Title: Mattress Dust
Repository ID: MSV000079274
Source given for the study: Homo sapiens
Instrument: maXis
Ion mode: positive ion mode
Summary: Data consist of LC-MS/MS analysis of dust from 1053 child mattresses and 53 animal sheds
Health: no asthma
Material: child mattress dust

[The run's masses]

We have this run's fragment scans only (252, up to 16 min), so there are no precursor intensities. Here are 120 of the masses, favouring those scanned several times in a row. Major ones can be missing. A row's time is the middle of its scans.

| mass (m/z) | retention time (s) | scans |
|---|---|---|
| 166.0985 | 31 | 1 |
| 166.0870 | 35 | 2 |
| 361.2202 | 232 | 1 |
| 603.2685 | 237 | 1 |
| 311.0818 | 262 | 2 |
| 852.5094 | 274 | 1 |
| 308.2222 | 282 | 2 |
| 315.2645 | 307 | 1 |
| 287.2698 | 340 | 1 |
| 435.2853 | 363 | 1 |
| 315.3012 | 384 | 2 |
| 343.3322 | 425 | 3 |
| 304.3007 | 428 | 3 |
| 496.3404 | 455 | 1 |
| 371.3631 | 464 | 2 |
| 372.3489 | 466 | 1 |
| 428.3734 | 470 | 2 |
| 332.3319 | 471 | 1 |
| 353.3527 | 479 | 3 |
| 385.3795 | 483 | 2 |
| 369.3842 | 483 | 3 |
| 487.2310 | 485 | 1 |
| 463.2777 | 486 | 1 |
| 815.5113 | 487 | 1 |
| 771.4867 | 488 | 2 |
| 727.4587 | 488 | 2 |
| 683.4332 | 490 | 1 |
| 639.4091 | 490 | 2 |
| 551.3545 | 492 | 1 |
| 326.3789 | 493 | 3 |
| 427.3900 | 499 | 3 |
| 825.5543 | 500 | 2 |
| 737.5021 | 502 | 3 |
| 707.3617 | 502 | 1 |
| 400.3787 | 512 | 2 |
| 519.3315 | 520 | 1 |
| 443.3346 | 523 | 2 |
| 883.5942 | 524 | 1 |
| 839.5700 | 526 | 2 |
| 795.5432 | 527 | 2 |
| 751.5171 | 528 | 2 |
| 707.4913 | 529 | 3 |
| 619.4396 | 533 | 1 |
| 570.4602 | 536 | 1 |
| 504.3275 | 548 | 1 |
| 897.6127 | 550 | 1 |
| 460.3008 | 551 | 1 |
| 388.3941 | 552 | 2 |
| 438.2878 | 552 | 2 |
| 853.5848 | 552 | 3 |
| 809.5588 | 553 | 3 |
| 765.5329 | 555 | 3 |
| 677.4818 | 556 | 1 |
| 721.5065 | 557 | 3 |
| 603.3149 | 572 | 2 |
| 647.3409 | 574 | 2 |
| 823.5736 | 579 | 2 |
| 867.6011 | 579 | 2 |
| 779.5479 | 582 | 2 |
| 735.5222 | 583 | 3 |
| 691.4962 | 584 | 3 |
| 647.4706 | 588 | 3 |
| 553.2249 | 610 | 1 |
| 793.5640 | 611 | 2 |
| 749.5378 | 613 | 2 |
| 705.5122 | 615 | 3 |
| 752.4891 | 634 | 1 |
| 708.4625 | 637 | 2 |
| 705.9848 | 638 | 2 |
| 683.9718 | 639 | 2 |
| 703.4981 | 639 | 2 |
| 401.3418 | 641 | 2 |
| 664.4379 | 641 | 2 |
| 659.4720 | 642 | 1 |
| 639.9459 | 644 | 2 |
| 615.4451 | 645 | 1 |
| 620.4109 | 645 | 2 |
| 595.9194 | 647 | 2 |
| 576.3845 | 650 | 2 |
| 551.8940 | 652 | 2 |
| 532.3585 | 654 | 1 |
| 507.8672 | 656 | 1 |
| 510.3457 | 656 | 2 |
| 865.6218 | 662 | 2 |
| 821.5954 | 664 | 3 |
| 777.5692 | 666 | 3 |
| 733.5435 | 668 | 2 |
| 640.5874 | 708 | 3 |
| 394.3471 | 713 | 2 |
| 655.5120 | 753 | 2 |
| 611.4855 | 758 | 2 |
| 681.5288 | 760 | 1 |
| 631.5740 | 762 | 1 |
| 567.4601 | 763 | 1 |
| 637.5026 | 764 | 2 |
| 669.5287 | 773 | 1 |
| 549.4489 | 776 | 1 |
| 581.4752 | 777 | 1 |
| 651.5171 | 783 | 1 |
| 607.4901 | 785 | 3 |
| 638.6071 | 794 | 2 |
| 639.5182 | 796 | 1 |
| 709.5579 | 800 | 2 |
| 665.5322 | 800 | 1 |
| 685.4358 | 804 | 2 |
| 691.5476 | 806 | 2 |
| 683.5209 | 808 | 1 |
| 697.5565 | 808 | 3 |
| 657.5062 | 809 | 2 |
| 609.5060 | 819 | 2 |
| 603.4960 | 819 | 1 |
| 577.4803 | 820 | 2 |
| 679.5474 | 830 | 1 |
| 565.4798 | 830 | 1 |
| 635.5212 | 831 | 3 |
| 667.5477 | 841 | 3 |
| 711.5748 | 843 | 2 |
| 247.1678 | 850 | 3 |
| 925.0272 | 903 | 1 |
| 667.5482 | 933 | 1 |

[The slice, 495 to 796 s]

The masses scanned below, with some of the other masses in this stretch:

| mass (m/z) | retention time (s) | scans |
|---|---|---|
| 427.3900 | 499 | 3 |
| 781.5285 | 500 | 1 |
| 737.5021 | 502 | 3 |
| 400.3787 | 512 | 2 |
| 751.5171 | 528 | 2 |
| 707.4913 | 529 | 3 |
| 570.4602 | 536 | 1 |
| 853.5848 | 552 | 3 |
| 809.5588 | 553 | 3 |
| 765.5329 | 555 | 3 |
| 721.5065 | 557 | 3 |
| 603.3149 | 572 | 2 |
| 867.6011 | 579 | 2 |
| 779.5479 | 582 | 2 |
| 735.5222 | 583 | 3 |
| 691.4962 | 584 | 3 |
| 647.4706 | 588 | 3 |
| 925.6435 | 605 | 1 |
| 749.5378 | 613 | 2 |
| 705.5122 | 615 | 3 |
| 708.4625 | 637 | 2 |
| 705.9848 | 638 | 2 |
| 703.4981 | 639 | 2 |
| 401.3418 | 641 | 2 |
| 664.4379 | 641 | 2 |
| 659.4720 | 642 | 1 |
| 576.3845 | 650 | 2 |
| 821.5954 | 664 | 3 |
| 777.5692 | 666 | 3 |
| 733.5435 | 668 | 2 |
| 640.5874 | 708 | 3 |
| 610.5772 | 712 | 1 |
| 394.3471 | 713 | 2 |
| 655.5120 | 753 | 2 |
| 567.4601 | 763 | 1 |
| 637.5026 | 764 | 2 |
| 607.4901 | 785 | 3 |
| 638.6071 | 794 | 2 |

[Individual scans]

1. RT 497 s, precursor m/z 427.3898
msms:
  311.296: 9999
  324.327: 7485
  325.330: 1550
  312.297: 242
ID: Tentatively carboxymethyl-dimethyl-[3-(octadecanoylamino)propyl]azanium, CCCCCCCCCCCCCCCCCC(=O)NCCC[N+](C)(C)CC(=O)[O-] or a related isomer (C25H50N2O3, [M+H]+). (p = 0.53).
Assigned peaks:
  m/z 324.327 C21H42NO+
  m/z 311.296 C20H39O2+

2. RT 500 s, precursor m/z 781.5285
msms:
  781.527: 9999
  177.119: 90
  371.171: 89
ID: Tentative composition C38H78NaO14+. This ion alone may not settle the call.

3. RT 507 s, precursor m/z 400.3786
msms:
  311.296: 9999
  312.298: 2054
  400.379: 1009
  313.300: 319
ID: Tentatively 2-hydroxyethyl-dimethyl-(2-octadecanoyloxyethyl)azanium, CCCCCCCCCCCCCCCCCC(=O)OCC[N+](C)(C)CCO or a related isomer (C24H50NO3, [M]+). (p = 0.59).
Assigned peaks:
  m/z 400.379 C24H50NO3+ precursor
  m/z 311.296 C20H39O2+ (loss of C4H11NO)

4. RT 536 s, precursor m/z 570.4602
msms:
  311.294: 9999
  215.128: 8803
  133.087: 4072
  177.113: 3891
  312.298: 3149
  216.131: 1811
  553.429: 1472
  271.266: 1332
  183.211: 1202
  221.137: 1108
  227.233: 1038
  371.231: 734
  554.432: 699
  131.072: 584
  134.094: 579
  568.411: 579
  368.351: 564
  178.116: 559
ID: Ion C29H64NO9+, likely [M+NH4]+ of C29H60O9; structure open. (p = 0.92). Class: Organooxygen compounds. A better scan would help confirm this.
Assigned peaks:
  m/z 553.429 C29H61O9+ (loss of NH3)
  m/z 371.231 C16H35O9+
  m/z 311.294 C20H39O2+
  m/z 221.137 C10H21O5+
  m/z 215.128 C11H19O4+
  m/z 183.211 C13H27+
  m/z 177.113 C8H17O4+
  m/z 133.087 C6H13O3+
  m/z 131.072 C6H11O3+
Chance of each structure for C29H60O9 [M+NH4]+:
  CCCCCCCCCCCCCOCCOCCOCCOCCOCCOCCOCCOCCO 0.25
  CC(C)CCCCCCCCCCOCCOCCOCCOCCOCCOCCOCCOCCO 0.09
  other 0.66

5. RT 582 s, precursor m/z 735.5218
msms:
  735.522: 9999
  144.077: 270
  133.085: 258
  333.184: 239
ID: Ion C37H76NaO12+, likely [M+Na]+ of C37H76O12; structure open. (p = 0.83). Class: Organooxygen compounds. This ion alone may not settle the call.
Assigned peaks:
  m/z 735.522 C37H76NaO12+ precursor
  m/z 133.085 C6H13O3+

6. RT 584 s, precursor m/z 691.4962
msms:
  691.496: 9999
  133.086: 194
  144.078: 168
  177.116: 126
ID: Ion C35H72NaO11+, likely [M+Na]+ of C35H72O11; structure open. This ion alone may not settle the call. (p = 0.77).
Assigned peaks:
  m/z 691.496 C35H72NaO11+ precursor
  m/z 133.086 C6H13O3+

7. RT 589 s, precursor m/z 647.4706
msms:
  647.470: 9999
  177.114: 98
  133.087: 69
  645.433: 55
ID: Tentative composition C33H68NaO10+. (p = 0.73). Class: Organooxygen compounds. This ion alone may not settle the call.
Assigned peaks:
  m/z 647.470 C33H68NaO10+ precursor
  m/z 177.114 C8H17O4+
  m/z 133.087 C6H13O3+

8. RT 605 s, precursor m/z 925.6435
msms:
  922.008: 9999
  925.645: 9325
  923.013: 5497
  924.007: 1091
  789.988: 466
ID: Tentative composition C46H94NaO16+. This ion alone may not settle the call. Much of the strong signal is not assigned to this ion.

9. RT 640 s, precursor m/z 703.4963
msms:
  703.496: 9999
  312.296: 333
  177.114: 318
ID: Tentative composition C36H72NaO11+. This ion alone may not settle the call.

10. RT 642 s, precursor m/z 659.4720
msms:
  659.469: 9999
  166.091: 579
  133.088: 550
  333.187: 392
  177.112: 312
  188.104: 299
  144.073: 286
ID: Ion formula C34H68NaO10+; adduct and structure open. This ion alone may not settle the call.

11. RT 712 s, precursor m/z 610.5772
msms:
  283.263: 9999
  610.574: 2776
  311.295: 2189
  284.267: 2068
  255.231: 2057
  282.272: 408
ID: Tentative composition C38H76NO4+. (p = 0.82).
Assigned peaks:
  m/z 610.574 C38H76NO4+ precursor
  m/z 311.295 C20H39O2+
  m/z 283.263 C18H35O2+
  m/z 255.231 C16H31O2+
Chance of each structure for C38H76NO4 [M]+:
  bis(2-hexadecanoyloxyethyl)-dimethylazanium, CCCCCCCCCCCCCCCC(=O)OCC[N+](C)(C)CCOC(=O)CCCCCCCCCCCCCCC 0.36
  other 0.64

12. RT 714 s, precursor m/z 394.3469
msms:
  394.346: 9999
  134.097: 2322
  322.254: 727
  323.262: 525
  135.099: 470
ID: [M+H]+ of C28H43N, probably DODPA, CC(C)(C)CC(C)(C)c1ccc(Nc2ccc(C(C)(C)CC(C)(C)C)cc2)cc1. (p = 0.71). Class: Benzene and substituted derivatives.
Assigned peaks:
  m/z 394.346 C28H44N+ precursor
  m/z 322.254 C23H32N+ (*C(C)(C)c1ccc(Nc2ccc(C(C)(C)CC(C)(C)C)cc2)cc1)
  m/z 134.097 C9H12N+
Chance of each structure for C28H43N [M+H]+:
  DODPA, CC(C)(C)CC(C)(C)c1ccc(Nc2ccc(C(C)(C)CC(C)(C)C)cc2)cc1 0.71
  CCCCCC(C)(C)c1ccc(Nc2ccc(C(C)(C)CCCCC)cc2)cc1 0.12
  CCC(C)(C)C(C)(C)c1ccc(Nc2ccc(C(C)(C)C(C)(C)CC)cc2)cc1 0.04
  other 0.13

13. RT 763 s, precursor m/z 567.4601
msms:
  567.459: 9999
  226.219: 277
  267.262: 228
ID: Tentative composition C32H64NaO6+. This ion alone may not settle the call.

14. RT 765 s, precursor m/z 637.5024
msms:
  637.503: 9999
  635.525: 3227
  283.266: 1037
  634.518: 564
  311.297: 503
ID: Reads as inorganic or metal-containing ion. (p = 0.80)

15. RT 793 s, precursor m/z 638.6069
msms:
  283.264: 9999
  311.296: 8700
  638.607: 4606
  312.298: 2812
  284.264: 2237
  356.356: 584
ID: Tentative composition C40H80NO4+. (p = 0.85).
Assigned peaks:
  m/z 638.607 C40H80NO4+ precursor
  m/z 356.356 C22H46NO2+
  m/z 311.296 C20H39O2+
  m/z 283.264 C18H35O2+

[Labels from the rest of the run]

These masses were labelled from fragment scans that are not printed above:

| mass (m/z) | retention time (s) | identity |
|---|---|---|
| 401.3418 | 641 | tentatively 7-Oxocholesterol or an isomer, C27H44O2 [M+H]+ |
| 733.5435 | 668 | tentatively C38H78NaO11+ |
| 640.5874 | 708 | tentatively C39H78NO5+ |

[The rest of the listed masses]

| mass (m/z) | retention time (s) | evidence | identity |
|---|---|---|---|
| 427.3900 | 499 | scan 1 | tentatively carboxymethyl-dimethyl-[3-(octadecanoylamino)propyl]azanium or an isomer, C25H50N2O3 [M+H]+, usually a lab contaminant |
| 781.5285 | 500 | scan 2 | tentatively C38H78NaO14+ |
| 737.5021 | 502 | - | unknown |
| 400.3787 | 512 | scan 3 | tentatively 2-hydroxyethyl-dimethyl-(2-octadecanoyloxyethyl)azanium or an isomer, C24H50NO3 [M]+, usually a lab contaminant |
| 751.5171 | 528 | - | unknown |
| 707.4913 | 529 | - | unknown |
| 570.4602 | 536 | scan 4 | probably C29H60O9 [M+NH4]+ |
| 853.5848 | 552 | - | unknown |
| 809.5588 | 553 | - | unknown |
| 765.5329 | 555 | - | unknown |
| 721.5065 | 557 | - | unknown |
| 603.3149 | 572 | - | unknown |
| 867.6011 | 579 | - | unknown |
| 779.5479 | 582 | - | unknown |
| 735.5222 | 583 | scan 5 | probably C37H76O12 [M+Na]+ |
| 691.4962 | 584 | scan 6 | probably C35H72O11 [M+Na]+ |
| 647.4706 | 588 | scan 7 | tentatively C33H68NaO10+ |
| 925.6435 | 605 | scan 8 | tentatively C46H94NaO16+ (the spectrum may be mixed), in a PEG-type series, so probably a contaminant |
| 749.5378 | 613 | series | probably an ethoxylated polymer, in a series 44.026 Da apart in neutral mass |
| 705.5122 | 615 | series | probably an ethoxylated polymer, in a series 44.026 Da apart in neutral mass |
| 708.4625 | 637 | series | probably an ethoxylated polymer, in a series 44.026 Da apart in neutral mass |
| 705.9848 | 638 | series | probably an ethoxylated polymer, in a series 44.026 Da apart in neutral mass |
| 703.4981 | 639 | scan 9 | tentatively C36H72NaO11+ |
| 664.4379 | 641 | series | probably an ethoxylated polymer, in a series 44.026 Da apart in neutral mass |
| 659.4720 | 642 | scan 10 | probably C34H68NaO10+ |
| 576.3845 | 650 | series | probably an ethoxylated polymer, in a series 44.026 Da apart in neutral mass |
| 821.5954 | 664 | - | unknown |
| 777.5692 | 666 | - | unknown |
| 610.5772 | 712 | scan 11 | tentatively C38H76NO4+ |
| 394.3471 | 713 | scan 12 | likely DODPA, C28H43N [M+H]+, usually a lab contaminant |
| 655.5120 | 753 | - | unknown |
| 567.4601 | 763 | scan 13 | tentatively C32H64NaO6+ |
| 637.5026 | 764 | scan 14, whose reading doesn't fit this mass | unknown |
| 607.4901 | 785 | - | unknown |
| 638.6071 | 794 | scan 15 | tentatively C40H80NO4+ |